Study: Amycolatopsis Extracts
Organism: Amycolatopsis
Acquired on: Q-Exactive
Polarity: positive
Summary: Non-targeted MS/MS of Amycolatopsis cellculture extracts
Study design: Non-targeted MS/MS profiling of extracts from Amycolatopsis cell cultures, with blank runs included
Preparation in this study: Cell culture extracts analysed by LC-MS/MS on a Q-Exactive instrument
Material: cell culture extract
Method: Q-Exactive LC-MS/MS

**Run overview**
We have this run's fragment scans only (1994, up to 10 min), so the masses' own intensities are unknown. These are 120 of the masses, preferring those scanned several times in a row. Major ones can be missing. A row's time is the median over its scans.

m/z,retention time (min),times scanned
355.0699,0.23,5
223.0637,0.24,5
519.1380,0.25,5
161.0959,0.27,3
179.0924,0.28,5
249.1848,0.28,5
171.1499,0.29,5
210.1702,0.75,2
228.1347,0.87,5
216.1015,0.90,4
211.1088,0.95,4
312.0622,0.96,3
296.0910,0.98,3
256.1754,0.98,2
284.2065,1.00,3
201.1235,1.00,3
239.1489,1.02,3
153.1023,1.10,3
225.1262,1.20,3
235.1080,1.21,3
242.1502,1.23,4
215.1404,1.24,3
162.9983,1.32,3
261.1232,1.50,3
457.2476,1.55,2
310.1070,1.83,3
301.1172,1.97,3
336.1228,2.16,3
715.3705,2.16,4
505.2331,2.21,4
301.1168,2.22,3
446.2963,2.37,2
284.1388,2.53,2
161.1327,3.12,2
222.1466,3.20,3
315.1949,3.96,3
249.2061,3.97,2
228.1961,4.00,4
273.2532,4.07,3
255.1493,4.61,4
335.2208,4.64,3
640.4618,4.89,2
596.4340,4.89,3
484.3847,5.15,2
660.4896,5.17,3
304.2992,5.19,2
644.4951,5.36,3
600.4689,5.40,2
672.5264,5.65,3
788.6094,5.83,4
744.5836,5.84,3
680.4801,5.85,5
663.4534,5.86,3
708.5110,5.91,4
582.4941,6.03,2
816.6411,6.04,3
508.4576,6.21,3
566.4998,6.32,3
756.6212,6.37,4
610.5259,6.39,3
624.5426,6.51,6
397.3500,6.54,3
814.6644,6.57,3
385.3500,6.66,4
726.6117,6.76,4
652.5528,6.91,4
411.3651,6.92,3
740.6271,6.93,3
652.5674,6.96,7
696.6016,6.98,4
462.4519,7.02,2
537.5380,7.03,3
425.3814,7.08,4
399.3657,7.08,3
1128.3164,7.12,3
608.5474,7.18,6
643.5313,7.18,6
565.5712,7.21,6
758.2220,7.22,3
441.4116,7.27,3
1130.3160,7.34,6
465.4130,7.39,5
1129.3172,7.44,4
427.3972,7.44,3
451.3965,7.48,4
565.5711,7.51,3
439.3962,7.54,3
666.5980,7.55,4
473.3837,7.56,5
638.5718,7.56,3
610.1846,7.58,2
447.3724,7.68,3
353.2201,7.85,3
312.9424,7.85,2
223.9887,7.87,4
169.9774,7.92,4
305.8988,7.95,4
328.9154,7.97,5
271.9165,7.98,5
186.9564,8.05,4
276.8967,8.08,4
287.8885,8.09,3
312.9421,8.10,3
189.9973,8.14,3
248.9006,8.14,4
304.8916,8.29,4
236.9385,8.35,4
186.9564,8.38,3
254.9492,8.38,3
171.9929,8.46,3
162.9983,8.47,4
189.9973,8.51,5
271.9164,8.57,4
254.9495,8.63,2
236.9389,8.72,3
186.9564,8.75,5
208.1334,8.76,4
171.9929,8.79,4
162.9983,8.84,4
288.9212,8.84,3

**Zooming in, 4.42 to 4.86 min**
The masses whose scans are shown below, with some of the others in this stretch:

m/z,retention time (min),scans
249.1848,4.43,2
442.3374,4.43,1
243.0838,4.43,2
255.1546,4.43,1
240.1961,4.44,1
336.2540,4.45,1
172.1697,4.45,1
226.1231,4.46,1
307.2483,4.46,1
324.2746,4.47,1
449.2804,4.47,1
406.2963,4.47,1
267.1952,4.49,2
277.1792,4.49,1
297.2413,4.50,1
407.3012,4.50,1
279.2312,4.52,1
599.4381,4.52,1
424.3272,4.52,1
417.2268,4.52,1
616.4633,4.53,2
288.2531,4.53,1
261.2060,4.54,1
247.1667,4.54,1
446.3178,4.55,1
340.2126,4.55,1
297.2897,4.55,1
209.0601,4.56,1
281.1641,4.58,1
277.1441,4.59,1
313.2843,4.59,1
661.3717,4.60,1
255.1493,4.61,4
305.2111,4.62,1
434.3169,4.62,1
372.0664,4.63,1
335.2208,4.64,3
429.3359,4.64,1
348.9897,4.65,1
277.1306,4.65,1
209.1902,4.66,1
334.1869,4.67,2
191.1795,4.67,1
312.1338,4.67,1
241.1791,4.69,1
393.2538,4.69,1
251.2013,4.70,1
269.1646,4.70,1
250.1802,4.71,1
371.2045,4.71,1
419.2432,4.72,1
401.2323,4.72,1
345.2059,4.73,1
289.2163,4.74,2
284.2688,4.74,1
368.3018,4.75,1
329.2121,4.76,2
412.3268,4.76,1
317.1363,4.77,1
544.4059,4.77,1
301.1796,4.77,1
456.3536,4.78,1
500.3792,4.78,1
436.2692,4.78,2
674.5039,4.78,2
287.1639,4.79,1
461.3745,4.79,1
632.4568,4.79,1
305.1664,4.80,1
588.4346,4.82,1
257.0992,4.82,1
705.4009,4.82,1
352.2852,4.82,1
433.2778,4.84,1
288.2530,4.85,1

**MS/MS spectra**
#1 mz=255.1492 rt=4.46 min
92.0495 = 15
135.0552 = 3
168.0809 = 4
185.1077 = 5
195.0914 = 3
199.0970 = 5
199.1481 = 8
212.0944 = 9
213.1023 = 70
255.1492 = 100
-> Ion formula C16H19N2O+; adduct and structure open. (p = 0.99).
Assigned peaks: m/z 92.0495 C6H6N+ | m/z 135.0552 C7H7N2O+ | m/z 168.0809 C12H10N+ loss of C4H9NO | m/z 185.1077 C12H13N2+ loss of C4H6O | m/z 195.0914 C13H11N2+ loss of C3H8O | m/z 199.1481 C15H19+ loss of CN2O | m/z 212.0944 C13H12N2O+• | m/z 213.1023 C13H13N2O+ loss of C3H6 | m/z 255.1492 C16H19N2O+ (precursor)

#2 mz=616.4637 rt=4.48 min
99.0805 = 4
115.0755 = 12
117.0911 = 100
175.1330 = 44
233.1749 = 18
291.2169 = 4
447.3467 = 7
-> [M+NH4]+ of C30H62O11: PPG (10), CC(O)COC(C)COC(C)COC(C)COC(C)COC(C)COC(C)COC(C)COC(C)COC(C)CO, or an isomer much like it. (p = 0.95).
Assigned peaks: m/z 99.0805 C6H11O+ | m/z 115.0755 C6H11O2+ | m/z 117.0911 C6H13O2+ | m/z 175.1330 C9H19O3+ | m/z 233.1749 C12H25O4+ | m/z 291.2169 C15H31O5+
Ranked candidates for C30H62O11 [M+NH4]+: PPG (10), CC(O)COC(C)COC(C)COC(C)COC(C)COC(C)COC(C)COC(C)COC(C)COC(C)CO 0.48 | CC(O)COC(C)COC(C)COC(C)COC(C)COCC(C)OCC(C)OCC(C)OCC(C)OCC(C)O 0.10 | not listed 0.42

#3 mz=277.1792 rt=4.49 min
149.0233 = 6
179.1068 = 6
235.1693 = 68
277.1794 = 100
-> Ion formula C17H25O3+; adduct and structure open. (p = 0.99).
Assigned peaks: m/z 149.0233 C8H5O3+ | m/z 179.1068 C11H15O2+ loss of C6H10O | m/z 235.1693 C15H23O2+ loss of C2H2O | m/z 277.1794 C17H25O3+ (precursor)

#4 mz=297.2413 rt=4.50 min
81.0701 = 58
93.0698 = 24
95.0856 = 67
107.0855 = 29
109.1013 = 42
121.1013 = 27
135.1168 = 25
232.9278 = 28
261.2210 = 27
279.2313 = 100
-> Ion formula C18H33O3+; adduct and structure open. (p = 1.00).
Assigned peaks: m/z 81.0701 C6H9+ | m/z 93.0698 C7H9+ | m/z 95.0856 C7H11+ | m/z 107.0855 C8H11+ | m/z 109.1013 C8H13+ | m/z 121.1013 C9H13+ | m/z 135.1168 C10H15+ | m/z 261.2210 C18H29O+ loss of 2 H2O | m/z 279.2313 C18H31O2+ loss of H2O

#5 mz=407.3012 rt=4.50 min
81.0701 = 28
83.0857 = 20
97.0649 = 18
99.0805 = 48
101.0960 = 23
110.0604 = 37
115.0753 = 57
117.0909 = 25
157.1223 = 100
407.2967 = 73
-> Tentative formulas, best first: C21H43O7+, score 0.53; C22H39N4O3+, score 0.43. The first would be C21H42O7 as [M+H]+. Assuming C21H43O7+: peaks explained: 157.1223 C9H17O2+, 117.0909 C6H13O2+, 115.0753 C6H11O2+, 101.0960 C6H13O+, 99.0805 C6H11O+, 97.0649 C6H9O+, 83.0857 C6H11+, 81.0701 C6H9+.

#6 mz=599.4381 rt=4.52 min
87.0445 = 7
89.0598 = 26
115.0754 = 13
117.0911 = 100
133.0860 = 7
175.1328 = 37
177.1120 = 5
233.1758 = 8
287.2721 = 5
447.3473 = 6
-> Comes out with scan 2, and together they fit one molecule, C30H62O11, as [M+NH4]+ there and [M+H]+ here. Tentatively PPG (10), CC(O)COC(C)COC(C)COC(C)COC(C)COC(C)COC(C)COC(C)COC(C)COC(C)CO or a related isomer (C30H62O11, [M+H]+). (p = 0.56).
Assigned peaks: m/z 87.0445 C4H7O2+ | m/z 89.0598 C4H9O2+ | m/z 115.0754 C6H11O2+ | m/z 117.0911 C6H13O2+ | m/z 133.0860 C6H13O3+ | m/z 175.1328 C9H19O3+ | m/z 177.1120 C8H17O4+ | m/z 233.1758 C12H25O4+ | m/z 287.2721 C21H35+
Ranked candidates for C30H62O11 [M+H]+: PPG (10), CC(O)COC(C)COC(C)COC(C)COC(C)COC(C)COC(C)COC(C)COC(C)COC(C)CO 0.28 | not listed 0.72

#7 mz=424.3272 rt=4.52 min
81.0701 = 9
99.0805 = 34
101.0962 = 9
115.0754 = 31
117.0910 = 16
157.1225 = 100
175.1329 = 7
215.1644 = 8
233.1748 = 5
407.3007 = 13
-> [M+NH4]+ of C21H42O7; best candidate, uncertain: C=CCOCC(C)OCC(C)OCC(C)OCC(C)OCC(C)OCC(C)O. (p = 0.63). Class: Organooxygen compounds.
Assigned peaks: m/z 81.0701 C6H9+ | m/z 99.0805 C6H11O+ | m/z 101.0962 C6H13O+ | m/z 115.0754 C6H11O2+ | m/z 117.0910 C6H13O2+ | m/z 157.1225 C9H17O2+ | m/z 175.1329 C9H19O3+ | m/z 215.1644 C12H23O3+ | m/z 233.1748 C12H25O4+ | m/z 407.3007 C21H43O7+ loss of NH3
Ranked candidates for C21H42O7 [M+NH4]+: C=CCOCC(C)OCC(C)OCC(C)OCC(C)OCC(C)OCC(C)O 0.63 | not listed 0.37

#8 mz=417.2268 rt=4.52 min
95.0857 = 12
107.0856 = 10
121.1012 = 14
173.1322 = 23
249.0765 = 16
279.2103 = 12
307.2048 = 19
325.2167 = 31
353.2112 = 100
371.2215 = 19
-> Ion formula C24H33O6+; adduct and structure open. (p = 1.00).
Assigned peaks: m/z 95.0857 C7H11+ | m/z 107.0856 C8H11+ | m/z 121.1012 C9H13+ | m/z 173.1322 C13H17+ | m/z 249.0765 C13H13O5+ | m/z 279.2103 C21H27+ | m/z 307.2048 C22H27O+ | m/z 325.2167 C22H29O2+ loss of C2H4O4 | m/z 353.2112 C23H29O3+ loss of CH2O2 + H2O | m/z 371.2215 C23H31O4+ loss of CH2O2

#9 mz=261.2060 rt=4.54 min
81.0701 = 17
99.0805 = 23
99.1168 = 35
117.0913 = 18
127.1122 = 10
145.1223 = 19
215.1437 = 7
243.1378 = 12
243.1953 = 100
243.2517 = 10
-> Likely formula C14H28O4 ([M+H]+, ion C14H29O4+). (p = 0.98).
Assigned peaks: m/z 81.0701 C6H9+ | m/z 99.0805 C6H11O+ | m/z 99.1168 C7H15+ | m/z 117.0913 C6H13O2+ | m/z 127.1122 C8H15O+ | m/z 145.1223 C8H17O2+ | m/z 243.1953 C14H27O3+ loss of H2O

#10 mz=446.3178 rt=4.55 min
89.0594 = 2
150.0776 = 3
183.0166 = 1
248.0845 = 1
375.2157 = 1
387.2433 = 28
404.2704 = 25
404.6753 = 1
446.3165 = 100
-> Neutral losses: C3H6 to 404.2704, C3H9N to 387.2433. Small ions: 89.0594 C4H9O2+. Tentative formulas, best first: C27H45NO2P+, score 0.12.

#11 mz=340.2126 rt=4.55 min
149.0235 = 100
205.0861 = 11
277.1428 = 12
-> Likely formula C18H26O5 ([M+NH4]+, ion C18H30NO5+). (p = 0.99). Class: Benzene and substituted derivatives.
Assigned peaks: m/z 149.0235 C8H5O3+ | m/z 277.1428 C16H21O4+

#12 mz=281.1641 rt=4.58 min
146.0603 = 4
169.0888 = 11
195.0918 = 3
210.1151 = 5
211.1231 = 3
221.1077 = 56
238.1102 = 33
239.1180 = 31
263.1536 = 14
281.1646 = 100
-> Likely formula C18H20N2O ([M+H]+, ion C18H21N2O+). (p = 0.96).
Assigned peaks: m/z 146.0603 C9H8NO+ | m/z 169.0888 C12H11N+• | m/z 195.0918 C13H11N2+ loss of C5H10O | m/z 211.1231 C14H15N2+ loss of C4H6O | m/z 221.1077 C15H13N2+ loss of C3H8O | m/z 238.1102 C15H14N2O+• | m/z 239.1180 C15H15N2O+ loss of C3H6 | m/z 263.1536 C18H19N2+ loss of H2O | m/z 281.1646 C18H21N2O+ (precursor)

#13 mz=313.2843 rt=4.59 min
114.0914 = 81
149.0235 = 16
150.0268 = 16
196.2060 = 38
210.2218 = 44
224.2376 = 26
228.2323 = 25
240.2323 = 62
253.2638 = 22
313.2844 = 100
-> Ion formula C18H37N2O2+; adduct and structure open. (p = 0.97).
Assigned peaks: m/z 114.0914 C6H12NO+ | m/z 196.2060 C13H26N+ | m/z 210.2218 C14H28N+ | m/z 224.2376 C15H30N+ loss of C3H7NO2 | m/z 228.2323 C14H30NO+ loss of C4H7NO | m/z 240.2323 C15H30NO+ loss of C3H7NO | m/z 253.2638 C16H33N2+ loss of C2H4O2 | m/z 313.2844 C18H37N2O2+ (precursor)

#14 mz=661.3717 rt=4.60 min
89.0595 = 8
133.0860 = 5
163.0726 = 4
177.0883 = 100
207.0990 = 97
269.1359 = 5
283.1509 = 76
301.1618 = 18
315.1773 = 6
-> Small ions: 89.0595 C4H9O2+. Tentative formulas, best first: C38H54NaO8+, score 0.28.

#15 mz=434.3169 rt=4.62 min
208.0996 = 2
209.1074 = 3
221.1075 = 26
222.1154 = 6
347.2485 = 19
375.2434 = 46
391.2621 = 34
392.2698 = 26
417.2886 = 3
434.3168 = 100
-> Ion formula C28H40N3O+; adduct and structure open. (p = 0.99).
Assigned peaks: m/z 209.1074 C14H13N2+ | m/z 221.1075 C15H13N2+ | m/z 222.1154 C15H14N2+• | m/z 347.2485 C24H31N2+ loss of C4H9NO | m/z 375.2434 C25H31N2O+ loss of C3H9N | m/z 391.2621 C25H33N3O+• | m/z 392.2698 C25H34N3O+ loss of C3H6 | m/z 417.2886 C28H37N2O+ loss of NH3 | m/z 434.3168 C28H40N3O+ (precursor)

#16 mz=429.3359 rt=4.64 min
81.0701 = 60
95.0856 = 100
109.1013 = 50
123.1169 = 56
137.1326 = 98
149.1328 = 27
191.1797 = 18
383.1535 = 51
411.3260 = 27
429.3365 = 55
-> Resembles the [M+H-H2O]+ spectrum of Platanic acid (CC(=O)C1CCC2(C(=O)O)CCC3(C)C(CCC4C5(C)CCC(O)C(C)(C)C5CCC43C)C12, m/z 441.3363); the precursor differs by -C. That gives C28H45O3+. The scaffold is a hypothesis.
Assigned peaks: m/z 81.0701 C6H9+ | m/z 95.0856 C7H11+ | m/z 109.1013 C8H13+ | m/z 123.1169 C9H15+ | m/z 137.1326 C10H17+ | m/z 149.1328 C11H17+ | m/z 191.1797 C14H23+ | m/z 411.3260 C28H43O2+ loss of H2O | m/z 429.3365 C28H45O3+ (precursor)

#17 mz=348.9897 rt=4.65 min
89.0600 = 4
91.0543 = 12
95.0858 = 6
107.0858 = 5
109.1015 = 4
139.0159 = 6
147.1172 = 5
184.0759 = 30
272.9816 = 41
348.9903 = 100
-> Small ions: 147.1172 C11H15+, 109.1015 C8H13+, 107.0858 C8H11+, 95.0858 C7H11+, 91.0543 C7H7+, 89.0600 C4H9O2+. Commonly read as 91.0543 (benzyl or tropylium), though other structures fit.

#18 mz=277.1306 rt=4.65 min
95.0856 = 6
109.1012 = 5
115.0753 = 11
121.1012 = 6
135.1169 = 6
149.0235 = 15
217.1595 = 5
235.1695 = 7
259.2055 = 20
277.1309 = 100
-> Likely formula C16H18N2O ([M+Na]+, ion C16H18N2NaO+). Another ion of the same compound would help confirm this. (p = 0.90).
Assigned peaks: m/z 95.0856 C7H11+ | m/z 109.1012 C8H13+ | m/z 121.1012 C9H13+ | m/z 135.1169 C10H15+ | m/z 277.1309 C16H18N2NaO+ (precursor)

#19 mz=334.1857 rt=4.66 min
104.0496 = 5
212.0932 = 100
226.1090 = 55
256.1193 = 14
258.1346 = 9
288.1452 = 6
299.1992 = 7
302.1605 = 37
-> Neutral losses: CH4O to 302.1605. Small ions: 104.0496 C7H6N+.

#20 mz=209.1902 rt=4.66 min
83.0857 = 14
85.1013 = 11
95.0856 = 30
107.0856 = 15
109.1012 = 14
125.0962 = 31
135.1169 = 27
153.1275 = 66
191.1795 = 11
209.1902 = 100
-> Ion formula C14H25O+; adduct and structure open. (p = 1.00).
Assigned peaks: m/z 83.0857 C6H11+ | m/z 85.1013 C6H13+ | m/z 95.0856 C7H11+ | m/z 107.0856 C8H11+ | m/z 109.1012 C8H13+ | m/z 125.0962 C8H13O+ loss of C6H12 | m/z 135.1169 C10H15+ loss of C4H10O | m/z 153.1275 C10H17O+ loss of C4H8 | m/z 191.1795 C14H23+ loss of H2O | m/z 209.1902 C14H25O+ (precursor)

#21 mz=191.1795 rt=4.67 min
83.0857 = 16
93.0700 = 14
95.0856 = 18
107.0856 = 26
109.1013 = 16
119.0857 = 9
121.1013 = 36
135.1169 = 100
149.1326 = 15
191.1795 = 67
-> Ion formula C14H23+; adduct and structure open. (p = 1.00).
Assigned peaks: m/z 83.0857 C6H11+ | m/z 93.0700 C7H9+ loss of C7H14 | m/z 95.0856 C7H11+ loss of C7H12 | m/z 107.0856 C8H11+ loss of C6H12 | m/z 109.1013 C8H13+ loss of C6H10 | m/z 119.0857 C9H11+ loss of C5H12 | m/z 121.1013 C9H13+ loss of C5H10 | m/z 135.1169 C10H15+ loss of C4H8 | m/z 149.1326 C11H17+ loss of C3H6 | m/z 191.1795 C14H23+ (precursor)

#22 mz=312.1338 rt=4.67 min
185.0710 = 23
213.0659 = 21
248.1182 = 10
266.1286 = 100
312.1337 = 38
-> Likely formula C17H17N3O3 ([M+H]+, ion C17H18N3O3+). (p = 1.00).
Assigned peaks: m/z 185.0710 C11H9N2O+ | m/z 213.0659 C12H9N2O2+ loss of C5H9NO | m/z 248.1182 C16H14N3+ loss of CH2O2 + H2O | m/z 266.1286 C16H16N3O+ loss of CH2O2 | m/z 312.1337 C17H18N3O3+ (precursor)
Ranked candidates for C17H17N3O3 [M+H]+: CC(C)C(NC(=O)c1cc2c(cn1)[nH]c1ccccc12)C(=O)O 0.31 | CC(C)C(NC(=O)c1nccc2c1[nH]c1ccccc12)C(=O)O (in silico) 0.09 | not listed 0.60

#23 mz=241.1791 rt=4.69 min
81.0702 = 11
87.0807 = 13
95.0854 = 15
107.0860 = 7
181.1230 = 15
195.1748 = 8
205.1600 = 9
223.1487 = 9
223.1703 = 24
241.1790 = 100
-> Ion formula C14H25O3+; adduct and structure open. (p = 0.99).
Assigned peaks: m/z 81.0702 C6H9+ | m/z 87.0807 C5H11O+ | m/z 95.0854 C7H11+ | m/z 107.0860 C8H11+ | m/z 181.1230 C11H17O2+ loss of C3H8O | m/z 195.1748 C13H23O+ loss of CH2O2 | m/z 205.1600 C14H21O+ loss of 2 H2O | m/z 223.1703 C14H23O2+ loss of H2O | m/z 241.1790 C14H25O3+ (precursor)

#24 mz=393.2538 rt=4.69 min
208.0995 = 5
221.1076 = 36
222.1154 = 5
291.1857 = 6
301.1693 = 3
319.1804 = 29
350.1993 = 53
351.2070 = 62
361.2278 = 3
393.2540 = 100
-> Likely formula C25H32N2O2 ([M+H]+, ion C25H33N2O2+). (p = 0.73).
Assigned peaks: m/z 221.1076 C15H13N2+ | m/z 291.1857 C20H23N2+ | m/z 319.1804 C21H23N2O+ loss of C4H10O | m/z 350.1993 C22H26N2O2+• | m/z 351.2070 C22H27N2O2+ loss of C3H6 | m/z 361.2278 C24H29N2O+ loss of CH4O | m/z 393.2540 C25H33N2O2+ (precursor)

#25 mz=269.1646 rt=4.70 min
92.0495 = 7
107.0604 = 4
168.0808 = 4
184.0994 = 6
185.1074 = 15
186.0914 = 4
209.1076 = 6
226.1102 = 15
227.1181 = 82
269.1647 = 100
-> Likely formula C17H20N2O ([M+H]+, ion C17H21N2O+). (p = 0.98).
Assigned peaks: m/z 92.0495 C6H6N+ | m/z 107.0604 C6H7N2+ | m/z 168.0808 C12H10N+ | m/z 185.1074 C12H13N2+ loss of C5H8O | m/z 186.0914 C12H12NO+ loss of C5H9N | m/z 209.1076 C14H13N2+ loss of C3H8O | m/z 226.1102 C14H14N2O+• | m/z 227.1181 C14H15N2O+ loss of C3H6 | m/z 269.1647 C17H21N2O+ (precursor)
Ranked candidates for C17H20N2O [M+H]+: CC(=O)Nc1ccc(N(c2ccccc2)C(C)C)cc1 (in silico) 0.15 | not listed 0.85

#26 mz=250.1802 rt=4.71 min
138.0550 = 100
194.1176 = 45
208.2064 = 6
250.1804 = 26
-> Likely formula C15H23NO2 ([M+H]+, ion C15H24NO2+). (p = 0.94). Class: Benzene and substituted derivatives.
Assigned peaks: m/z 138.0550 C7H8NO2+ | m/z 194.1176 C11H16NO2+ loss of C4H8 | m/z 250.1804 C15H24NO2+ (precursor)

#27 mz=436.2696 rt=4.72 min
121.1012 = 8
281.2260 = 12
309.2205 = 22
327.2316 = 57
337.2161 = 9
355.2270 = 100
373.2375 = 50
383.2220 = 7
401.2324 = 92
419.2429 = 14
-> Tentatively CC(C)C1=CC23CCC4C(C)(C(=O)O)CCCC4(C)C2CC1C(C(=O)O)C3C(=O)O or a related isomer (C24H34O6, [M+NH4]+). (p = 0.51).
Assigned peaks: m/z 121.1012 C9H13+ | m/z 281.2260 C21H29+ | m/z 309.2205 C22H29O+ | m/z 327.2316 C22H31O2+ | m/z 337.2161 C23H29O2+ | m/z 355.2270 C23H31O3+ | m/z 373.2375 C23H33O4+ loss of CH5NO2 | m/z 383.2220 C24H31O4+ loss of 2 H2O + NH3 | m/z 401.2324 C24H33O5+ loss of H2O + NH3 | m/z 419.2429 C24H35O6+ loss of NH3
Ranked candidates for C24H34O6 [M+NH4]+: CC(C)C1=CC23CCC4C(C)(C(=O)O)CCCC4(C)C2CC1C(C(=O)O)C3C(=O)O 0.36 | CC(C)C1=CC23CCC4C(C)(C(=O)O)CCCC4(C)C2CC1C(OC=O)C3C(=O)O 0.06 | CC(C)C12C=C3C(CC4C(C)(C(=O)O)CCCC4(C)C3CC1)C(C(=O)O)C2C(=O)O 0.04 | not listed 0.54

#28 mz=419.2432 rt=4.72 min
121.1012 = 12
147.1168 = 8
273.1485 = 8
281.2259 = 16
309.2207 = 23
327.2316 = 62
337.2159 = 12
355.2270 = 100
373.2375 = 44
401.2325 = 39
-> Comes out with scan 27, and together they fit one molecule, C24H34O6, as [M+NH4]+ there and [M+H]+ here. That would make the ion C24H35O6+.
Assigned peaks: m/z 121.1012 C9H13+ | m/z 147.1168 C11H15+ | m/z 273.1485 C17H21O3+ | m/z 281.2259 C21H29+ | m/z 309.2207 C22H29O+ | m/z 327.2316 C22H31O2+ loss of C2H4O4 | m/z 337.2159 C23H29O2+ | m/z 355.2270 C23H31O3+ loss of CH2O2 + H2O | m/z 373.2375 C23H33O4+ loss of CH2O2 | m/z 401.2325 C24H33O5+ loss of H2O

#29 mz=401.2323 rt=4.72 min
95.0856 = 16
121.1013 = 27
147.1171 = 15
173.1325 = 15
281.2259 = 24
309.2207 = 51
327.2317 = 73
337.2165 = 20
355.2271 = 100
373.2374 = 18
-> Elutes with scan 27, and the two masses fit one molecule, C24H34O6, as [M+NH4]+ there and [M+H-H2O]+ here. The ion is then C24H33O5+.
Assigned peaks: m/z 95.0856 C7H11+ | m/z 121.1013 C9H13+ | m/z 147.1171 C11H15+ | m/z 173.1325 C13H17+ | m/z 281.2259 C21H29+ | m/z 309.2207 C22H29O+ loss of C2H4O4 | m/z 327.2317 C22H31O2+ loss of C2H2O3 | m/z 337.2165 C23H29O2+ loss of CH2O2 + H2O | m/z 355.2271 C23H31O3+ loss of CH2O2 | m/z 373.2374 C23H33O4+ loss of CO

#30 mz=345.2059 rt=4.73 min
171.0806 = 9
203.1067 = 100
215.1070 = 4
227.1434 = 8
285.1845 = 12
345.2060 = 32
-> Likely formula C21H28O4 ([M+H]+, ion C21H29O4+). (p = 0.99).
Assigned peaks: m/z 171.0806 C12H11O+ | m/z 203.1067 C13H15O2+ | m/z 215.1070 C14H15O2+ | m/z 227.1434 C16H19O+ | m/z 285.1845 C19H25O2+ loss of C2H4O2 | m/z 345.2060 C21H29O4+ (precursor)
Ranked candidates for C21H28O4 [M+H]+: Methyl 15-hydroxy-7-oxodehydroabietate, COC(=O)C1(C)CCCC2(C)c3ccc(C(C)(C)O)cc3C(=O)CC12 0.38 | COC(=O)C1(C)CCCC2(C)c3cc(OC)c(C(C)=O)cc3CCC12 0.27 | COC(=O)C1(C)CCCC2(C)c3cc(O)c(C(C)C)cc3C(=O)CC12 0.05 | not listed 0.30

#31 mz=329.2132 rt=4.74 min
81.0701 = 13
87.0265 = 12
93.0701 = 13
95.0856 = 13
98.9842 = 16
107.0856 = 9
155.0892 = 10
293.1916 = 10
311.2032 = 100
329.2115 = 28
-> Best ion formula, uncertain: C18H33O3S+. (p = 0.76).
Assigned peaks: m/z 81.0701 C6H9+ | m/z 87.0265 C4H7S+ | m/z 93.0701 C7H9+ | m/z 95.0856 C7H11+ | m/z 107.0856 C8H11+ | m/z 155.0892 C9H15S+ | m/z 311.2032 C18H31O2S+ loss of H2O | m/z 329.2115 C18H33O3S+ (precursor)

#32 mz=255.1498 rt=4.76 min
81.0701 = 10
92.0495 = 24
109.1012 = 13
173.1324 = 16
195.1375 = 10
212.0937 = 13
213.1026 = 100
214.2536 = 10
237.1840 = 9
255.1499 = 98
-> Elutes with scan 18, and the two masses fit one molecule, C16H18N2O, as [M+Na]+ there and [M+H]+ here. So this ion is probably C16H19N2O+.
Assigned peaks: m/z 81.0701 C6H9+ | m/z 92.0495 C6H6N+ | m/z 109.1012 C8H13+ | m/z 173.1324 C13H17+ loss of C3H2N2O | m/z 212.0937 C13H12N2O+• | m/z 213.1026 C13H13N2O+ loss of C3H6 | m/z 255.1499 C16H19N2O+ (precursor)
Ranked candidates for C16H18N2O [M+H]+: N-[4-(N-propan-2-ylanilino)phenyl]formamide, CC(C)N(c1ccccc1)c1ccc(NC=O)cc1 0.19 | CC(C)N(C=O)c1ccc(Nc2ccccc2)cc1 (in silico) 0.11 | not listed 0.70

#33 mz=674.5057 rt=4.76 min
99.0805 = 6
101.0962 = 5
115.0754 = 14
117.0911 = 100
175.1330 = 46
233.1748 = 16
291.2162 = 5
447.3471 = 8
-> Likely PPG (11), CC(O)COC(C)COC(C)COC(C)COC(C)COC(C)COC(C)COC(C)COC(C)COC(C)COC(C)CO (C33H68O12, [M+NH4]+). (p = 0.71).
Assigned peaks: m/z 99.0805 C6H11O+ | m/z 101.0962 C6H13O+ | m/z 115.0754 C6H11O2+ | m/z 117.0911 C6H13O2+ | m/z 175.1330 C9H19O3+ | m/z 233.1748 C12H25O4+ | m/z 291.2162 C15H31O5+
Ranked candidates for C33H68O12 [M+NH4]+: PPG (11), CC(O)COC(C)COC(C)COC(C)COC(C)COC(C)COC(C)COC(C)COC(C)COC(C)COC(C)CO 0.71 | not listed 0.29

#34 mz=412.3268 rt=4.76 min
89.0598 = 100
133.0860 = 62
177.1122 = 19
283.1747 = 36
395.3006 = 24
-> Likely formula C20H42O7 ([M+NH4]+, ion C20H46NO7+). (p = 0.99).
Assigned peaks: m/z 89.0598 C4H9O2+ | m/z 133.0860 C6H13O3+ | m/z 177.1122 C8H17O4+ | m/z 283.1747 C12H27O7+ | m/z 395.3006 C20H43O7+ loss of NH3
Ranked candidates for C20H42O7 [M+NH4]+: CCCCCCCCOCCOCCOCCOCCOCCOCCO 0.50 | not listed 0.50

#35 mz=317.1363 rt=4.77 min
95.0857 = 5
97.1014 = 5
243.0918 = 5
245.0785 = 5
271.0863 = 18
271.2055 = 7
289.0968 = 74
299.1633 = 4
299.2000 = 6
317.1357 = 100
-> Best ion formula, uncertain: C16H22NaO5+. This scan alone may not settle the call.

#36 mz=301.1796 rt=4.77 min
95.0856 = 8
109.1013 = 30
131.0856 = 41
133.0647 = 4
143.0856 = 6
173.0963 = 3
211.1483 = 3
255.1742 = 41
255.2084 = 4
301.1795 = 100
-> Likely formula C19H24O3 ([M+H]+, ion C19H25O3+). (p = 0.97).
Assigned peaks: m/z 95.0856 C7H11+ | m/z 109.1013 C8H13+ | m/z 131.0856 C10H11+ | m/z 133.0647 C9H9O+ | m/z 143.0856 C11H11+ | m/z 173.0963 C12H13O+ | m/z 211.1483 C16H19+ loss of C3H6O3 | m/z 255.1742 C18H23O+ loss of CH2O2 | m/z 301.1795 C19H25O3+ (precursor)
Ranked candidates for C19H24O3 [M+H]+: Angustanoic acid G, CC(=O)c1ccc2c(c1)CCC1C(C)(C(=O)O)CCCC21C 0.49 | not listed 0.51

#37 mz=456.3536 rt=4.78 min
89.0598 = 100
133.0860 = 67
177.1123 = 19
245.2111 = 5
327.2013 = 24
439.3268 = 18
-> Likely formula C22H46O8 ([M+NH4]+, ion C22H50NO8+). (p = 0.97).
Assigned peaks: m/z 89.0598 C4H9O2+ | m/z 133.0860 C6H13O3+ | m/z 177.1123 C8H17O4+ | m/z 245.2111 C14H29O3+ | m/z 327.2013 C14H31O8+ | m/z 439.3268 C22H47O8+ loss of NH3
Ranked candidates for C22H46O8 [M+NH4]+: CCCCCCCCOCCOCCOCCOCCOCCOCCOCCO 0.47 | CCCCC(CC)COCCOCCOCCOCCOCCOCCOCCO 0.09 | not listed 0.44

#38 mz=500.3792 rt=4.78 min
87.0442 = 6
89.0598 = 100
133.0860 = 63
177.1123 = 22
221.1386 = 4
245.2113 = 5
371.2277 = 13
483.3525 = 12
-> Likely formula C24H50O9 ([M+NH4]+, ion C24H54NO9+). (p = 1.00). Class: Organooxygen compounds.
Assigned peaks: m/z 87.0442 C4H7O2+ | m/z 89.0598 C4H9O2+ | m/z 133.0860 C6H13O3+ | m/z 177.1123 C8H17O4+ | m/z 221.1386 C10H21O5+ | m/z 245.2113 C14H29O3+ | m/z 371.2277 C16H35O9+ | m/z 483.3525 C24H51O9+ loss of NH3
Ranked candidates for C24H50O9 [M+NH4]+: CCCCCCCCOCCOCCOCCOCCOCCOCCOCCOCCO 0.47 | CCCCC(CC)COCCOCCOCCOCCOCCOCCOCCOCCO 0.05 | not listed 0.48

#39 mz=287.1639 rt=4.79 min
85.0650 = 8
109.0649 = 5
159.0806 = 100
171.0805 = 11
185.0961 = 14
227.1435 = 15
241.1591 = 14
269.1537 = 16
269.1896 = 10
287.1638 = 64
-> Ion formula C18H23O3+; adduct and structure open. (p = 1.00).
Assigned peaks: m/z 85.0650 C5H9O+ | m/z 109.0649 C7H9O+ | m/z 159.0806 C11H11O+ | m/z 171.0805 C12H11O+ | m/z 185.0961 C13H13O+ | m/z 227.1435 C16H19O+ loss of C2H4O2 | m/z 241.1591 C17H21O+ loss of CH2O2 | m/z 269.1537 C18H21O2+ loss of H2O | m/z 287.1638 C18H23O3+ (precursor)

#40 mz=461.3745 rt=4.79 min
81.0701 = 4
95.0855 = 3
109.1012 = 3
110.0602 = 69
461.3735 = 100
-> Best ion formula, uncertain: C28H49N2O3+. (p = 0.83).
Assigned peaks: m/z 81.0701 C6H9+ | m/z 95.0855 C7H11+ | m/z 109.1012 C8H13+ | m/z 110.0602 C6H8NO+ | m/z 461.3735 C28H49N2O3+ (precursor)
Ranked candidates for C28H48N2O3 [M+H]+: N-[2-(4-hydroxyanilino)-2-oxoethyl]icosanamide, CCCCCCCCCCCCCCCCCCCC(=O)NCC(=O)Nc1ccc(O)cc1 0.06 | CCCCCCCCCCCCCC=CC(O)C(COCc1ccncc1)NC(=O)C(C)C 0.06 | not listed 0.88

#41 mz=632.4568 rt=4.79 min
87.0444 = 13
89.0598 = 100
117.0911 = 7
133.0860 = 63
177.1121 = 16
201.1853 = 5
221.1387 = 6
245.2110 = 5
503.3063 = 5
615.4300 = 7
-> [M+NH4]+ of C30H62O12; best candidate, uncertain: CCCCCCCCOCCOCCOCCOCCOCCOCCOCCOCCOCCOCCOCCO. (p = 0.61).
Assigned peaks: m/z 87.0444 C4H7O2+ | m/z 89.0598 C4H9O2+ | m/z 117.0911 C6H13O2+ | m/z 133.0860 C6H13O3+ | m/z 177.1121 C8H17O4+ | m/z 201.1853 C12H25O2+ | m/z 221.1387 C10H21O5+ | m/z 245.2110 C14H29O3+ | m/z 503.3063 C22H47O12+ | m/z 615.4300 C30H63O12+ loss of NH3
Ranked candidates for C30H62O12 [M+NH4]+: CCCCCCCCOCCOCCOCCOCCOCCOCCOCCOCCOCCOCCOCCO 0.61 | not listed 0.39

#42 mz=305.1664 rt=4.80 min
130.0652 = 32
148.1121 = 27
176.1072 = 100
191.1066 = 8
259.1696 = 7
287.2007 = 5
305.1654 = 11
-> Small ions: 148.1121 C10H14N+, 130.0652 C9H8N+. Commonly read as 130.0652 (indole methylene), though other structures fit.

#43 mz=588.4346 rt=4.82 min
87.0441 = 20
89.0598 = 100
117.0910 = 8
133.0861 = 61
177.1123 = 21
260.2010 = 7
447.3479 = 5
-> Likely formula C28H58O11 ([M+NH4]+, ion C28H62NO11+). (p = 0.95).
Assigned peaks: m/z 87.0441 C4H7O2+ | m/z 89.0598 C4H9O2+ | m/z 117.0910 C6H13O2+ | m/z 133.0861 C6H13O3+ | m/z 177.1123 C8H17O4+ | m/z 260.2010 C17H26NO+
Ranked candidates for C28H58O11 [M+NH4]+: CCCCCCCCOCCOCCOCCOCCOCCOCCOCCOCCOCCOCCO 0.35 | CCCCC(CC)COCCOCCOCCOCCOCCOCCOCCOCCOCCOCCO 0.07 | not listed 0.58

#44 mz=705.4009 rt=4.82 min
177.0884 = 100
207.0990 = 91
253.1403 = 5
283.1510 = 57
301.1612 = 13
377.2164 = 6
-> Tentative formulas, best first: C33H62NaO14+, score 0.22.

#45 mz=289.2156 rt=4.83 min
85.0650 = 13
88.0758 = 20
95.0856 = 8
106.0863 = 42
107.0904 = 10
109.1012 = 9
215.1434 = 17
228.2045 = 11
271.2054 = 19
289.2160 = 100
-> Ion formula C19H29O2+; adduct and structure open. (p = 0.91).
Assigned peaks: m/z 85.0650 C5H9O+ | m/z 95.0856 C7H11+ | m/z 109.1012 C8H13+ | m/z 215.1434 C15H19O+ loss of C4H10O | m/z 271.2054 C19H27O+ loss of H2O | m/z 289.2160 C19H29O2+ (precursor)

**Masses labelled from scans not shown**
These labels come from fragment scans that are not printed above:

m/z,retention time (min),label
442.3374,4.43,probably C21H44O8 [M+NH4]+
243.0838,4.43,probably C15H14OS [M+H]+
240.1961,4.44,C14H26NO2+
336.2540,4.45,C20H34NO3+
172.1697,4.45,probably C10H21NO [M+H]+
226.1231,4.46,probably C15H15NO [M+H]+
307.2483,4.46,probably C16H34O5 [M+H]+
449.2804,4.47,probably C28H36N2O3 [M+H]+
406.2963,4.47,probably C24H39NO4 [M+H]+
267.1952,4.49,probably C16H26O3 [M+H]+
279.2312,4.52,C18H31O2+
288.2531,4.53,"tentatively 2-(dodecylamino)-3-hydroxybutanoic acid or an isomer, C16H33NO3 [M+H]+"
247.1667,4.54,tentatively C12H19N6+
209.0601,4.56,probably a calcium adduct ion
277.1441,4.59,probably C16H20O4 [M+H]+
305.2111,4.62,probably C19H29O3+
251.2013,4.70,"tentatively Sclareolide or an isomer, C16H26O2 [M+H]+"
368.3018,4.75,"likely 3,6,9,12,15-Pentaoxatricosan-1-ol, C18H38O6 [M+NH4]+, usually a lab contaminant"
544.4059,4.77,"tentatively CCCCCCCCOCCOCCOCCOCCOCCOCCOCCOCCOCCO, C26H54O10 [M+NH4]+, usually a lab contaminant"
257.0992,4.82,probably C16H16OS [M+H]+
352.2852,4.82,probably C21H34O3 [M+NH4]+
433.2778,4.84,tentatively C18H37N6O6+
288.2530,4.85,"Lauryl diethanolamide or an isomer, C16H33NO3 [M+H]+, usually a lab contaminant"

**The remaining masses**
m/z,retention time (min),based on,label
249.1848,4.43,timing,probably [M+H-H2O]+ of the molecule that gives 267.1952 (C16H26O3)
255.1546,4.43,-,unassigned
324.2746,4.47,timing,probably [M+NH4]+ of the molecule that gives 307.2483 (C16H34O5)
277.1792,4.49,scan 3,C17H25O3+
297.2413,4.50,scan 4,C18H33O3+
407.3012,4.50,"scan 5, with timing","probably [M+H]+ of the molecule that gives 424.3272 (tentatively C=CCOCC(C)OCC(C)OCC(C)OCC(C)OCC(C)OCC(C)O), usually a lab contaminant"
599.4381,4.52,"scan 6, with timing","probably [M+H]+ of the molecule that gives 616.4633 (PPG (10) or an isomer), usually a lab contaminant"
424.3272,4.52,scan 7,"tentatively C=CCOCC(C)OCC(C)OCC(C)OCC(C)OCC(C)OCC(C)O, C21H42O7 [M+NH4]+, usually a lab contaminant"
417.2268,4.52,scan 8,C24H33O6+
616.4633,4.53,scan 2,"PPG (10) or an isomer, C30H62O11 [M+NH4]+, usually a lab contaminant"
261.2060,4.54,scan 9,probably C14H28O4 [M+H]+
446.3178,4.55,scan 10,unassigned
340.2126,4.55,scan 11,probably C18H26O5 [M+NH4]+
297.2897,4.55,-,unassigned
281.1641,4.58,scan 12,probably C18H20N2O [M+H]+
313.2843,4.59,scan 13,C18H37N2O2+
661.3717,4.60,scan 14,unassigned
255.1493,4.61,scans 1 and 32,probably C16H18N2O [M+H]+
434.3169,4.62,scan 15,C28H40N3O+
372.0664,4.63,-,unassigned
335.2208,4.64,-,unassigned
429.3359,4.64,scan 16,C28H45O3+
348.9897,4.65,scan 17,unassigned
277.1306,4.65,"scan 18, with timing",probably [M+Na]+ of the molecule that gives 255.1493 (C16H18N2O)
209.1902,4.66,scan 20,C14H25O+
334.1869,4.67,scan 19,unassigned
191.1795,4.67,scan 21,C14H23+
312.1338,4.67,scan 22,probably C17H17N3O3 [M+H]+
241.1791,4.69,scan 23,C14H25O3+
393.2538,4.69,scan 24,probably C25H32N2O2 [M+H]+
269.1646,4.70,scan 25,probably C17H20N2O [M+H]+
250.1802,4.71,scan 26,probably C15H23NO2 [M+H]+
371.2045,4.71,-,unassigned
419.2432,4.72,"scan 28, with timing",probably [M+H]+ of the molecule that gives 436.2692 (C24H34O6)
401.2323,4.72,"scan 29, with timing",probably [M+H-H2O]+ of the molecule that gives 436.2692 (C24H34O6)
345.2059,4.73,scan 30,probably C21H28O4 [M+H]+
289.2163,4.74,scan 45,C19H29O2+
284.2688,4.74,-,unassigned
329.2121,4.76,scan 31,tentatively C18H33O3S+
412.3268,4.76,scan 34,"probably C20H42O7 [M+NH4]+, in a PEG-type series, so probably a contaminant"
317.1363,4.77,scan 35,tentatively C16H22NaO5+
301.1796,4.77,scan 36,probably C19H24O3 [M+H]+
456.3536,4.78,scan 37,"probably C22H46O8 [M+NH4]+, in a PEG-type series, so probably a contaminant"
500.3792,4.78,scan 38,"probably C24H50O9 [M+NH4]+, in a PEG-type series, so probably a contaminant"
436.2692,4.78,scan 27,"tentatively CC(C)C1=CC23CCC4C(C)(C(=O)O)CCCC4(C)C2CC1C(C(=O)O)C3C(=O)O or an isomer, C24H34O6 [M+NH4]+"
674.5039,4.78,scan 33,"likely PPG (11), C33H68O12 [M+NH4]+, usually a lab contaminant"
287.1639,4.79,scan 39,C18H23O3+
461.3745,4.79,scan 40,tentatively C28H49N2O3+
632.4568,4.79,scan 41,"tentatively CCCCCCCCOCCOCCOCCOCCOCCOCCOCCOCCOCCOCCOCCO, C30H62O12 [M+NH4]+, usually a lab contaminant"
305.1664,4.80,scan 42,unassigned
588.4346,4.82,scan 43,"probably C28H58O11 [M+NH4]+, in a PEG-type series, so probably a contaminant"
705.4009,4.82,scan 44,unassigned

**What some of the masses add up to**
- At 4.46 min, 2 masses probably come from one molecule, C16H34O5: 307.2483 [M+H]+ and 324.2746 [M+NH4]+.
- At 4.49 min, 2 masses probably come from one molecule, C16H26O3: 267.1952 [M+H]+ and 249.1848 [M+H-H2O]+.
- At 4.52 min, 2 masses probably come from one molecule, tentatively C=CCOCC(C)OCC(C)OCC(C)OCC(C)OCC(C)OCC(C)O (C21H42O7), usually a lab contaminant: 424.3272 [M+NH4]+ and 407.3012 [M+H]+.
- At 4.53 min, 2 masses probably come from one molecule, PPG (10) or an isomer (C30H62O11), usually a lab contaminant: 616.4633 [M+NH4]+ and 599.4381 [M+H]+.
- At 4.61 min, 2 masses probably come from one molecule, C16H18N2O: 255.1493 [M+H]+ and 277.1306 [M+Na]+.
- At 4.78 min, 3 masses probably come from one molecule, tentatively CC(C)C1=CC23CCC4C(C)(C(=O)O)CCCC4(C)C2CC1C(C(=O)O)C3C(=O)O or an isomer (C24H34O6): 436.2692 [M+NH4]+, 419.2432 [M+H]+ and 401.2323 [M+H-H2O]+.